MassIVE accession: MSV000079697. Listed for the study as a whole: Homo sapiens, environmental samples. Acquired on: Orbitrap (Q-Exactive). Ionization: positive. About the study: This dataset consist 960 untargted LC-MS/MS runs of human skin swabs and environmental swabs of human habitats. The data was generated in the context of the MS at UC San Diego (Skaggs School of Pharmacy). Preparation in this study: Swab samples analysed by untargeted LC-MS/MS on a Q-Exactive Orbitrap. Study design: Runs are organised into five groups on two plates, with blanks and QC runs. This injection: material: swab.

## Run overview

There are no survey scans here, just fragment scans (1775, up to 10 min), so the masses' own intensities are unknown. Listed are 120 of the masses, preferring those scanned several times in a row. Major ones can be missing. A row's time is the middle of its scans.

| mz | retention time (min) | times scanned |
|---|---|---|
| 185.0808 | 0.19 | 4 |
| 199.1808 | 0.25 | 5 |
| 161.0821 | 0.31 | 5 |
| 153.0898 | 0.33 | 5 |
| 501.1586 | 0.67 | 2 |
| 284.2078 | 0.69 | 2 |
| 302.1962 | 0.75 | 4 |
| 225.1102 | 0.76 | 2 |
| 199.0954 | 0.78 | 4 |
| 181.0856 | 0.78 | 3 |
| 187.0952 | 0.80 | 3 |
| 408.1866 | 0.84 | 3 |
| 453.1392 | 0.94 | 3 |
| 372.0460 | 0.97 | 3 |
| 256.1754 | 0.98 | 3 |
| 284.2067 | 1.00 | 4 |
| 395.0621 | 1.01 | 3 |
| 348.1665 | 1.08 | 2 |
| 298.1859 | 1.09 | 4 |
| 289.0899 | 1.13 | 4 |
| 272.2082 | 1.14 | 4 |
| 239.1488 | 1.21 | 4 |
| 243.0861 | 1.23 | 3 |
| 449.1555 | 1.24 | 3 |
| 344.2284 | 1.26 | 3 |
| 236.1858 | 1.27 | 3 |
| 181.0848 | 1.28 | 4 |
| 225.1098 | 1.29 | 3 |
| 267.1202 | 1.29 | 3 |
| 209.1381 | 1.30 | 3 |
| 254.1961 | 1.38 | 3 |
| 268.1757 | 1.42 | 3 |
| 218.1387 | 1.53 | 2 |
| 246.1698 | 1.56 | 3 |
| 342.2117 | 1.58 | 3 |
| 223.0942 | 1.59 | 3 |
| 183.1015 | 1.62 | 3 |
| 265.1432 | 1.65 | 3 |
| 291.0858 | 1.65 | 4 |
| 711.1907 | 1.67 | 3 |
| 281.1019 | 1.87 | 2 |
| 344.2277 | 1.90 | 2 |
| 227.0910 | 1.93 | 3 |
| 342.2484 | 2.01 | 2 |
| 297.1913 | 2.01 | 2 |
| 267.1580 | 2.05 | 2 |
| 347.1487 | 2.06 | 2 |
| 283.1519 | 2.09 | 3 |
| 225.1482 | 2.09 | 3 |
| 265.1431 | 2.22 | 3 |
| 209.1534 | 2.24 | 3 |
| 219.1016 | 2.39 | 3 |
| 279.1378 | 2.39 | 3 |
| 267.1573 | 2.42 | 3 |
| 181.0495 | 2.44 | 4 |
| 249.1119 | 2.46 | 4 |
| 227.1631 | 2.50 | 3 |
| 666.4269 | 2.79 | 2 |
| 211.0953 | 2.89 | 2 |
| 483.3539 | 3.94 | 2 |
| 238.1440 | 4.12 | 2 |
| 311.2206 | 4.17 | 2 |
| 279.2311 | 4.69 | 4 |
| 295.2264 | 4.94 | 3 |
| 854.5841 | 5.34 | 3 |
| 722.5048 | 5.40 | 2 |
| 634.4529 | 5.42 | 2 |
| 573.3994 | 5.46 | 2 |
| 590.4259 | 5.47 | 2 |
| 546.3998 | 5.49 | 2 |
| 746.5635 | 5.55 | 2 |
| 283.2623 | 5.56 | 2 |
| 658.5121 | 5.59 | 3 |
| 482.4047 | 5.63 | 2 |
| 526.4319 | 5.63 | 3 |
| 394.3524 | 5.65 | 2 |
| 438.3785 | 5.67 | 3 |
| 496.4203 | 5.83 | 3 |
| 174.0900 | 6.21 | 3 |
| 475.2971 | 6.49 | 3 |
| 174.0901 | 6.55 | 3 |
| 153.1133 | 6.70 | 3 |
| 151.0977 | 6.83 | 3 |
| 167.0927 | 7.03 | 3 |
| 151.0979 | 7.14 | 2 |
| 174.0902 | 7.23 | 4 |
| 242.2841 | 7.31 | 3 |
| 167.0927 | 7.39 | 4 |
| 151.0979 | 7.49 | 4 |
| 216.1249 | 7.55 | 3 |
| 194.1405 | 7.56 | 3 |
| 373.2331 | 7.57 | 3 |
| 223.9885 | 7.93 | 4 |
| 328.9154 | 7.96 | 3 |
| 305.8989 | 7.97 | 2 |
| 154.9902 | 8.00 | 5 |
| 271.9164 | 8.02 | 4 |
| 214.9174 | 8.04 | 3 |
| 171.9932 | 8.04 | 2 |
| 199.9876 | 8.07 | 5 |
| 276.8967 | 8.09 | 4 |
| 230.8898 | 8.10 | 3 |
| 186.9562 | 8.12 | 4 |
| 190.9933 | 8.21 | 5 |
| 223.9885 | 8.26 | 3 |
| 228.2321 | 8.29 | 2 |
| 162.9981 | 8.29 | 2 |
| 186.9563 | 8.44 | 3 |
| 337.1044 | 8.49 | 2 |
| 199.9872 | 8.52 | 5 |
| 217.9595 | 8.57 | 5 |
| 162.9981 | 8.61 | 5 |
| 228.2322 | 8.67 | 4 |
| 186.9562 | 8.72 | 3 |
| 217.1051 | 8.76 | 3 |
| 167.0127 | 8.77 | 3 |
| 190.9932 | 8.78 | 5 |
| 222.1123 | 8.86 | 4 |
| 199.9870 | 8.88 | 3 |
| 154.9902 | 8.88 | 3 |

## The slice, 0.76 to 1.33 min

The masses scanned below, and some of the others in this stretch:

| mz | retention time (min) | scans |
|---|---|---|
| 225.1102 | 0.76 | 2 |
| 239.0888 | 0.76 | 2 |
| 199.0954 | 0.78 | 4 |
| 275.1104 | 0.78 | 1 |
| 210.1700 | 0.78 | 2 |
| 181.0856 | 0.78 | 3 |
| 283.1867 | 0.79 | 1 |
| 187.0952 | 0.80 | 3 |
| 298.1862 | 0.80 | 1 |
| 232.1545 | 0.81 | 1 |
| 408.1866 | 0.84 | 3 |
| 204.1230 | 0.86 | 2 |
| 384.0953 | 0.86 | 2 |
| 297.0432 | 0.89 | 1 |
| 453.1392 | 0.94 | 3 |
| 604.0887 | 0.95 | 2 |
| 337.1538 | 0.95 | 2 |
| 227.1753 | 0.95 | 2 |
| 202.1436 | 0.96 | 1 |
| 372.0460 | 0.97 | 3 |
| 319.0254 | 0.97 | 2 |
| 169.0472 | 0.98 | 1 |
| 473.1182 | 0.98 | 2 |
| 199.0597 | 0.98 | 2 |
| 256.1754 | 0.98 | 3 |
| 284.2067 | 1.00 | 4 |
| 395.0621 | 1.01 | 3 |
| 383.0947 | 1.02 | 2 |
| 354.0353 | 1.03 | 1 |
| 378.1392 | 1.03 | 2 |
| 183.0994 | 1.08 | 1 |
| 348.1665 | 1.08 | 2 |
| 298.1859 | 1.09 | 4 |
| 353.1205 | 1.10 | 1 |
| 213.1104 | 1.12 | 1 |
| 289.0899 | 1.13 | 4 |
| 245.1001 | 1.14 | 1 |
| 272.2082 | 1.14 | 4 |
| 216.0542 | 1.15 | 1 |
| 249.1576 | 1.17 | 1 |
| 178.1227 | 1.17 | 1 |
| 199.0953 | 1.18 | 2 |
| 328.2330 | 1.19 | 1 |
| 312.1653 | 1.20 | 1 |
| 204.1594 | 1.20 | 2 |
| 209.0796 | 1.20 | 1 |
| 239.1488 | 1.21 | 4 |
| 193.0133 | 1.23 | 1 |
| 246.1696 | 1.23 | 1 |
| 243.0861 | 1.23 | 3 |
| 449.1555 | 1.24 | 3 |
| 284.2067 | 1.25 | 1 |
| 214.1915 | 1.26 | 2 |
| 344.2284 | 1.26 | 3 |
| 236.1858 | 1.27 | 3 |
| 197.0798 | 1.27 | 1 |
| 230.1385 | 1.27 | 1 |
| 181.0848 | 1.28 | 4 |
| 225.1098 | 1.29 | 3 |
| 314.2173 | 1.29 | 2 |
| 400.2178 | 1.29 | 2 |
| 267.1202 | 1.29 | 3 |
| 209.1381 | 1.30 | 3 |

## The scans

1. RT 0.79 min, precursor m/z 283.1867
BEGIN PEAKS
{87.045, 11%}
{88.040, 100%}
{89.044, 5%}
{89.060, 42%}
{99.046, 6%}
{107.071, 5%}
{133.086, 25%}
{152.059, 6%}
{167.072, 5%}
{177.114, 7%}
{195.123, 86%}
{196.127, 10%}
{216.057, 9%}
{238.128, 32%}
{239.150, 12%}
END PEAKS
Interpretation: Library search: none. Candidate ion formulas, none certain: C11H27N2O6+, score 0.23. Precursor loses C2H7N to 238.128. Small ions: 89.060 C4H9O2+, 87.045 C4H7O2+.

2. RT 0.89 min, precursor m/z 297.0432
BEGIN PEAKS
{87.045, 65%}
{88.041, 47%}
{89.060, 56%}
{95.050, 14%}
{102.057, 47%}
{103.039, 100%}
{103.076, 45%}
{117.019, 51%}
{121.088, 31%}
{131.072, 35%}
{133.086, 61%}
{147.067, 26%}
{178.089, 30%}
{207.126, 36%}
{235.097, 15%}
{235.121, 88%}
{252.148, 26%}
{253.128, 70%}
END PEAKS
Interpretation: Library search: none. No confident formula. Small ions: 117.019 C4H5O4+, 103.039 C4H7O3+, 89.060 C4H9O2+, 87.045 C4H7O2+.

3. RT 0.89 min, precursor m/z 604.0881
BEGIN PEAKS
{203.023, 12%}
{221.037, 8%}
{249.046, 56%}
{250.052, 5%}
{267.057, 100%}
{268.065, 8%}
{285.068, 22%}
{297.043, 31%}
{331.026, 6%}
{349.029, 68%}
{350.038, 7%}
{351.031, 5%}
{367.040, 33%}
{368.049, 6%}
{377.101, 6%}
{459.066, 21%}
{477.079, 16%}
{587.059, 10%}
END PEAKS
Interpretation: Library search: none. Candidate ion formulas, none certain: C28H23NNaO11S+, score 0.23.

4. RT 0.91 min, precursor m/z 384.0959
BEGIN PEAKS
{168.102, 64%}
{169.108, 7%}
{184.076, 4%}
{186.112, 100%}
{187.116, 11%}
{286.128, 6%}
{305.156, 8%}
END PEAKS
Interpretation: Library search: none. Candidate ion formulas, none certain: C13H22NO10S+, score 0.34.

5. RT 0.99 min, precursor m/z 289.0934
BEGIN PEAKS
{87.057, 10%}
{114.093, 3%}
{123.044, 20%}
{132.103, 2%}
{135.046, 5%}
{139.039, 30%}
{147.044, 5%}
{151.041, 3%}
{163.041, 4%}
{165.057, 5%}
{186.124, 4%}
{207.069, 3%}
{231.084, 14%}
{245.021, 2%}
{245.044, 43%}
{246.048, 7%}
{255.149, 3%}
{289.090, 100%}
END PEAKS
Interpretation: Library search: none. Candidate ion formulas, none certain: C13H13N4O4+, score 0.11. Small ions: 123.044 C7H7O2+.

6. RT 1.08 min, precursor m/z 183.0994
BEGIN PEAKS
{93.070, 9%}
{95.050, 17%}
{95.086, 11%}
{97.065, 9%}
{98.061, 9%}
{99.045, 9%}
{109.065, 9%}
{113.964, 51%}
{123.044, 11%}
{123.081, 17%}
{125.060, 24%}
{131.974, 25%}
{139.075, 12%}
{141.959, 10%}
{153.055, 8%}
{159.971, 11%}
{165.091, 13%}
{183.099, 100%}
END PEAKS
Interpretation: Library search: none. No confident formula. Small ions: 125.060 C7H9O2+, 123.044 C7H7O2+, 109.065 C7H9O+.

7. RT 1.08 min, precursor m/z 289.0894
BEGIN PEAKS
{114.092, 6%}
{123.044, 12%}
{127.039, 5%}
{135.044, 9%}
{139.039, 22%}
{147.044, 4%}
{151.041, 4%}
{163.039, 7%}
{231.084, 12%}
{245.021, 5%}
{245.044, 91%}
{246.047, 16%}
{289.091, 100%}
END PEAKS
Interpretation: Tentative composition C10H18NaO8+. Another ion of the same compound would help confirm this.

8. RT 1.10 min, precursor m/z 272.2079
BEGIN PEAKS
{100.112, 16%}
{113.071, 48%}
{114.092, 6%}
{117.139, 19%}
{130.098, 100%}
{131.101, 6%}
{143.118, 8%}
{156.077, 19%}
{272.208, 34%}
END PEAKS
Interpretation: Tentative composition C12H26N5O2+.
Peak formulas, by exact mass:
100.112 = C6H14N+
113.071 = C5H9N2O+
114.092 = C6H12NO+
117.139 = C6H17N2+
130.098 = C5H12N3O+
143.118 = C7H15N2O+
156.077 = C6H10N3O2+
272.208 = C12H26N5O2+ precursor

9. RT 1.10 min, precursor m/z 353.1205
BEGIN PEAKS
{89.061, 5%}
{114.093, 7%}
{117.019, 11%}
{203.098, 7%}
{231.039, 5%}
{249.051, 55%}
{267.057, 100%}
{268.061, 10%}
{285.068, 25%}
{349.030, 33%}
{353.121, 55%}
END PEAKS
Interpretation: Tentative composition C15H22NaO8+. A better scan would help confirm this. Much of the strong signal is not assigned to this ion.

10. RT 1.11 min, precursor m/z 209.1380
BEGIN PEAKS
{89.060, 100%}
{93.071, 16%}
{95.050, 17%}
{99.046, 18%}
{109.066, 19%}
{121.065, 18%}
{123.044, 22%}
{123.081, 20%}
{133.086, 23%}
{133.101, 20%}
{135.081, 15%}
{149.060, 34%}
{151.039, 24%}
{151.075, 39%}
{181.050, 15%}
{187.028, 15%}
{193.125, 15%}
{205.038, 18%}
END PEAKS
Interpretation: Ion formula C9H21O5+; adduct and structure open. A better scan would help confirm this. Much of the strong signal is not assigned to this ion.

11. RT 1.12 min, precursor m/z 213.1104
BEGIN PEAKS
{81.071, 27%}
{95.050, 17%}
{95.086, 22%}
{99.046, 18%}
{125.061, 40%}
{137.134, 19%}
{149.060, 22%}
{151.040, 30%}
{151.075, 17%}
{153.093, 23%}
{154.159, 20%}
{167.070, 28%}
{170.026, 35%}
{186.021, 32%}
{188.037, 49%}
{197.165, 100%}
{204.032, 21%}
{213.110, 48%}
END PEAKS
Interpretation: Tentative composition C9H18NaO4+. The call may need more than this one scan. Much of the strong signal is not assigned to this ion.

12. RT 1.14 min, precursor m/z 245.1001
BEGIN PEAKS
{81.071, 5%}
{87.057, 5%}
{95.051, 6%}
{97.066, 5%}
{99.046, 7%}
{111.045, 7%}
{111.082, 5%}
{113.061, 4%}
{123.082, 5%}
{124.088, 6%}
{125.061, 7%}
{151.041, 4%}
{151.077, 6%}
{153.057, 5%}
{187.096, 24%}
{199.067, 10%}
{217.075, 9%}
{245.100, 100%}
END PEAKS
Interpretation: Tentative composition C9H18NaO6+. Another ion of the same compound would help confirm this.

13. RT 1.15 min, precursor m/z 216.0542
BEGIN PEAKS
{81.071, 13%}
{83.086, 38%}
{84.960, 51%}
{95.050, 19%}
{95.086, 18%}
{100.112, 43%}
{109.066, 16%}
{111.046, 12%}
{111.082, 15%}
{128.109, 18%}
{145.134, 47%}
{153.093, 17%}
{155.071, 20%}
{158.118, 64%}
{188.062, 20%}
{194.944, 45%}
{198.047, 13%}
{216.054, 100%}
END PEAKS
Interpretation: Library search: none. No confident formula. Small ions: 155.071 C8H11O3+, 95.050 C6H7O+, 83.086 C6H11+.

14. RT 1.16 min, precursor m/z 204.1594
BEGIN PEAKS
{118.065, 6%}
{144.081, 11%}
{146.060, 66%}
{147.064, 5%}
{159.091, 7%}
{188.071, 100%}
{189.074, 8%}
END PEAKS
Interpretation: Tentative composition C10H22NO3+. A better scan would help confirm this. Much of the strong signal is not assigned to this ion.

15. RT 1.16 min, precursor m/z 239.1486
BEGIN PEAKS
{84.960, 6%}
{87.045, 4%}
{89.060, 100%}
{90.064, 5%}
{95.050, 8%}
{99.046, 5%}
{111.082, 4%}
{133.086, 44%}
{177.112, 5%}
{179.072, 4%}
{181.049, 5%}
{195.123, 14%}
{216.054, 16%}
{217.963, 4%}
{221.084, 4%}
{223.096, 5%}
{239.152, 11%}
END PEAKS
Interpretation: [M+H]+ of C10H22O6; a weak lead is pentaethylene glycol, OCCOCCOCCOCCOCCO or something close to it. A better scan would help confirm this.
Peak formulas, by exact mass:
89.060 = C4H9O2+
95.050 = C6H7O+
177.112 = C8H17O4+ (C2H6O2 lost)
195.123 = C8H19O5+ (C2H4O lost)
Ranked candidates for C10H22O6 [M+H]+:
pentaethylene glycol, OCCOCCOCCOCCOCCO 0.38
none of these 0.62

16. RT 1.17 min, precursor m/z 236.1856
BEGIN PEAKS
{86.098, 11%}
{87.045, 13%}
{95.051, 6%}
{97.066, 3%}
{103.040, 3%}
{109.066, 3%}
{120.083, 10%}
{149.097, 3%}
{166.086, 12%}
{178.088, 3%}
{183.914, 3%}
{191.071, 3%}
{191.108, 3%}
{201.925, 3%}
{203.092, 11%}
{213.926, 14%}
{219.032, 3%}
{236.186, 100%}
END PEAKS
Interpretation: Tentative composition C11H26NO4+. Another ion of the same compound would help confirm this.

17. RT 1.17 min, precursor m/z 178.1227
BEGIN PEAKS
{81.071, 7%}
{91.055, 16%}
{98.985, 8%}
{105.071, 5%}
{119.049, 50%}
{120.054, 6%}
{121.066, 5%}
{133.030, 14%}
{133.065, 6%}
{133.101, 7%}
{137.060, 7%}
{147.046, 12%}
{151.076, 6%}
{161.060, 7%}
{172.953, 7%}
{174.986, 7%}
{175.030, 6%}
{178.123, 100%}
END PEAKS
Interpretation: Ion formula C11H16NO+; adduct and structure open.

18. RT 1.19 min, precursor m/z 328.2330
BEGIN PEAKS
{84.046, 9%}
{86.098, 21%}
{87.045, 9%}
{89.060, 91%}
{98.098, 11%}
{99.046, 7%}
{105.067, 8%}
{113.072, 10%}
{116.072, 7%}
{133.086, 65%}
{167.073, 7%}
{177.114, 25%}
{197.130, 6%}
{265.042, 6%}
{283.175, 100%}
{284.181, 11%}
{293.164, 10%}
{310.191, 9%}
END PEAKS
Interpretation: Tentative composition C14H34NO7+. Likely class: Organooxygen compounds. A better scan would help confirm this.
Peak formulas, by exact mass:
87.045 = C4H7O2+
89.060 = C4H9O2+
177.114 = C11H15NO+•
283.175 = C12H27O7+ (C2H7N lost)

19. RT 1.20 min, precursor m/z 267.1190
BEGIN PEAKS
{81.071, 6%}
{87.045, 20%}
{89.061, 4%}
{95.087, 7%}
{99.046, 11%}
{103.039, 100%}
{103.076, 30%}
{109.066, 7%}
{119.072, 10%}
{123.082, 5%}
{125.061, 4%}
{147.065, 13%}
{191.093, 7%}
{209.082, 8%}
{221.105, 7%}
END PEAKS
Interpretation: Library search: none. No confident formula. Small ions: 103.076 C5H11O2+, 103.039 C4H7O3+, 87.045 C4H7O2+.

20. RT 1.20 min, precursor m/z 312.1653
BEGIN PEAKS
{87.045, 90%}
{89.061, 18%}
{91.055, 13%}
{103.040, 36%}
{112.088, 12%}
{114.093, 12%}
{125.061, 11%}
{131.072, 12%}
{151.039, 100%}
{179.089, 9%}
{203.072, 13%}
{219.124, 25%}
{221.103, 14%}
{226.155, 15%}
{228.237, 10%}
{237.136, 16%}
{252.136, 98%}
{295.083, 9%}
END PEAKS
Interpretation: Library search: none. No confident formula. Precursor loses C3H9NO2 to 221.103. Small ions: 87.045 C4H7O2+.

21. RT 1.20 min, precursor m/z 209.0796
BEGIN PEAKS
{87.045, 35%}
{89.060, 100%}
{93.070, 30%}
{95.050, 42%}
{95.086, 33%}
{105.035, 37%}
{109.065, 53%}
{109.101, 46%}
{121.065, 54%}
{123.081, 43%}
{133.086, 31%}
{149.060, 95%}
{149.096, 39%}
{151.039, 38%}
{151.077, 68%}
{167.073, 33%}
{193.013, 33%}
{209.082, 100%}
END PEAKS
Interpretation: Tentative composition C11H13O4+. A better scan would help confirm this.

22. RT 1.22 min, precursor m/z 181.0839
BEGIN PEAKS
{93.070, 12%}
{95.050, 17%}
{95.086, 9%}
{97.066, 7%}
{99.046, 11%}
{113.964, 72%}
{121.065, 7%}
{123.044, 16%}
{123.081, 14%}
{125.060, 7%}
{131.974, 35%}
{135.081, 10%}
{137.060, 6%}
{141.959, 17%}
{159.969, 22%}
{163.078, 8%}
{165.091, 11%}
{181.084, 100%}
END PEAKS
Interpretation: Tentative composition C8H14NaO3+. The call may need more than this one scan.

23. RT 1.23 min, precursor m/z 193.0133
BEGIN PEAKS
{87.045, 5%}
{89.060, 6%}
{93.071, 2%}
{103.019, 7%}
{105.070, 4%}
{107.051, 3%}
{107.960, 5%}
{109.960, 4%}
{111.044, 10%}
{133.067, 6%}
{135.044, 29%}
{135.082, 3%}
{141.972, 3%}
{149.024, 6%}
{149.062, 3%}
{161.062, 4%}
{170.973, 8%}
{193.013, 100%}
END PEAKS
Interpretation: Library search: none. No confident formula. Precursor loses CO2 to 149.024.

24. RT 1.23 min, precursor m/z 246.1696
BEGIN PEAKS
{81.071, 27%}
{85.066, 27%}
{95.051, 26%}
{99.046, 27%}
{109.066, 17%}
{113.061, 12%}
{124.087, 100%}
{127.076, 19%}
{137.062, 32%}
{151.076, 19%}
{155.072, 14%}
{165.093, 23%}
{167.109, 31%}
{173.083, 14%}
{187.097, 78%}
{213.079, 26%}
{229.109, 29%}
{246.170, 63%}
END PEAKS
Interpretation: Tentative composition C12H24NO4+.

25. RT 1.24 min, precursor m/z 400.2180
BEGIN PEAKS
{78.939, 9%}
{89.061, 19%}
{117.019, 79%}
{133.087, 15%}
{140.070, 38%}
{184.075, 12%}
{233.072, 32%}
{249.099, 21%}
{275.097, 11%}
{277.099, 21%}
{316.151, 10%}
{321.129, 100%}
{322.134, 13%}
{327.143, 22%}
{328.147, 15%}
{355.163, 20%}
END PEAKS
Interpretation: Tentative composition C16H34NO10+. A better scan would help confirm this.

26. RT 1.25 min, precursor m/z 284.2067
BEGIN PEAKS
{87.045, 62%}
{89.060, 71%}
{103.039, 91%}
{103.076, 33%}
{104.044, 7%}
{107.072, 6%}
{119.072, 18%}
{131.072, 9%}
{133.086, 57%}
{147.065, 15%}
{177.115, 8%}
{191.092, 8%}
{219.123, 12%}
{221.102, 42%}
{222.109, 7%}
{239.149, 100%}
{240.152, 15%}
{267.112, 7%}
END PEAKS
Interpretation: C12H30NO6+; most likely C12H26O6 as [M+NH4]+. No structure assigned.
Peak formulas, by exact mass:
87.045 = C4H7O2+
89.060 = C4H9O2+
103.039 = C4H7O3+
103.076 = C5H11O2+
147.065 = C6H11O4+
239.149 = C10H23O6+ (C2H7N lost)

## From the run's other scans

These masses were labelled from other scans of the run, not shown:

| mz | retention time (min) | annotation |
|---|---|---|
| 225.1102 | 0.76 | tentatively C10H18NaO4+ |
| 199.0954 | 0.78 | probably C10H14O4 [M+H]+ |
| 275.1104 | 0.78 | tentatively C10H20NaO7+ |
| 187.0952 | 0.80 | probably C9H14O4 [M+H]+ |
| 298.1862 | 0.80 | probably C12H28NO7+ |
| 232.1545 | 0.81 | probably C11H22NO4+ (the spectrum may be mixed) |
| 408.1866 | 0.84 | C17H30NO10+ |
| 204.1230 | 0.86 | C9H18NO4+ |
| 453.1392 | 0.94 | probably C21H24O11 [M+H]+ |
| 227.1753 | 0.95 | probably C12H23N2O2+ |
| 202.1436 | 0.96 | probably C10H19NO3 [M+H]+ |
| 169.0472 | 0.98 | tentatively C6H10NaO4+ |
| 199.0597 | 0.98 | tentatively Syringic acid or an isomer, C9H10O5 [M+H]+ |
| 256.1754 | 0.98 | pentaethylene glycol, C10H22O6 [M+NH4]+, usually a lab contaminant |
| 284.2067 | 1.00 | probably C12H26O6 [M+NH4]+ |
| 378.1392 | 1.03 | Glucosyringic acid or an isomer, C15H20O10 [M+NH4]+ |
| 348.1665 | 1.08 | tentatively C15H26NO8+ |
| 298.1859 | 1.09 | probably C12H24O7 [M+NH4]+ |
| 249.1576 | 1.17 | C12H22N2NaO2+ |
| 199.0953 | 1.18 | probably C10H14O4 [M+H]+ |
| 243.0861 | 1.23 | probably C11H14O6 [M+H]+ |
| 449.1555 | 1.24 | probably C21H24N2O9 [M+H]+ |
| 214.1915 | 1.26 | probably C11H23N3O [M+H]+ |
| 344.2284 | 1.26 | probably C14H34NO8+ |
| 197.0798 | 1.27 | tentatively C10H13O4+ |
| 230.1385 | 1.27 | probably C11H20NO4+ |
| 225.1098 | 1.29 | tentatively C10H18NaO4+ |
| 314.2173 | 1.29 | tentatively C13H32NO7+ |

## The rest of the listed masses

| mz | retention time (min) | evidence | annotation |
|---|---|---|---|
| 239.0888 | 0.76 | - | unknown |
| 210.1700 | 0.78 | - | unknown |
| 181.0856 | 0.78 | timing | probably [M+H-H2O]+ of the molecule that gives 199.0954 (C10H14O4) |
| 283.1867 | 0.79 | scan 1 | unknown |
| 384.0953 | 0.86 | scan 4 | unknown |
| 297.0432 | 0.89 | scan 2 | unknown |
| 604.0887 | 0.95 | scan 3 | unknown |
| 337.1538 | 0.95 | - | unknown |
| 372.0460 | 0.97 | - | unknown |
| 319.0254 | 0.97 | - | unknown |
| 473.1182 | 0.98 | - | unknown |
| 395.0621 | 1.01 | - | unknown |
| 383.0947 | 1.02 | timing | probably [M+Na]+ of the molecule that gives 378.1392 (Glucosyringic acid or an isomer) |
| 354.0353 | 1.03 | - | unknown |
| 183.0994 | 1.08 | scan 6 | unknown |
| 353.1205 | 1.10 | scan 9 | tentatively C15H22NaO8+ (the spectrum may be mixed) |
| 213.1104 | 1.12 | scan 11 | tentatively C9H18NaO4+ (the spectrum may be mixed) |
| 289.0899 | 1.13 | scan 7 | tentatively C10H18NaO8+ |
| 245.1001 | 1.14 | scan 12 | tentatively C9H18NaO6+ |
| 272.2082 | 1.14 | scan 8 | tentatively C12H26N5O2+ |
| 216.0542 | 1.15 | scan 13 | unknown |
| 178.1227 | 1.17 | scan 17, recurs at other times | probably C11H16NO+ (perhaps background, or a peak's tail) |
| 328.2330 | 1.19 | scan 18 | tentatively C14H34NO7+ |
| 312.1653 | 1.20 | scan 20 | unknown |
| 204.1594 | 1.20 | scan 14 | tentatively C10H22NO3+ (the spectrum may be mixed) |
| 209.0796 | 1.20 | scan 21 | tentatively C11H13O4+ |
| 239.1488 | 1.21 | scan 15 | tentatively pentaethylene glycol or an isomer, C10H22O6 [M+H]+, usually a lab contaminant |
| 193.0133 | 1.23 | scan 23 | unknown |
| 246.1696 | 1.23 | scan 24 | tentatively C12H24NO4+ |
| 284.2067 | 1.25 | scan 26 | probably C12H26O6 [M+NH4]+ |
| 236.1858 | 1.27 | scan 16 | tentatively C11H26NO4+ |
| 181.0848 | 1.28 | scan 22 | tentatively C8H14NaO3+ |
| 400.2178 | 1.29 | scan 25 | tentatively C16H34NO10+ |
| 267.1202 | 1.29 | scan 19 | unknown |
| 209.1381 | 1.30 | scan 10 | probably C9H21O5+ (the spectrum may be mixed) |

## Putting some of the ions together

- At 0.78 min, 2 masses probably come from one molecule, C10H14O4: 199.0954 [M+H]+ and 181.0856 [M+H-H2O]+.
- At 1.03 min, 2 masses probably come from one molecule, Glucosyringic acid or an isomer (C15H20O10): 378.1392 [M+NH4]+ and 383.0947 [M+Na]+.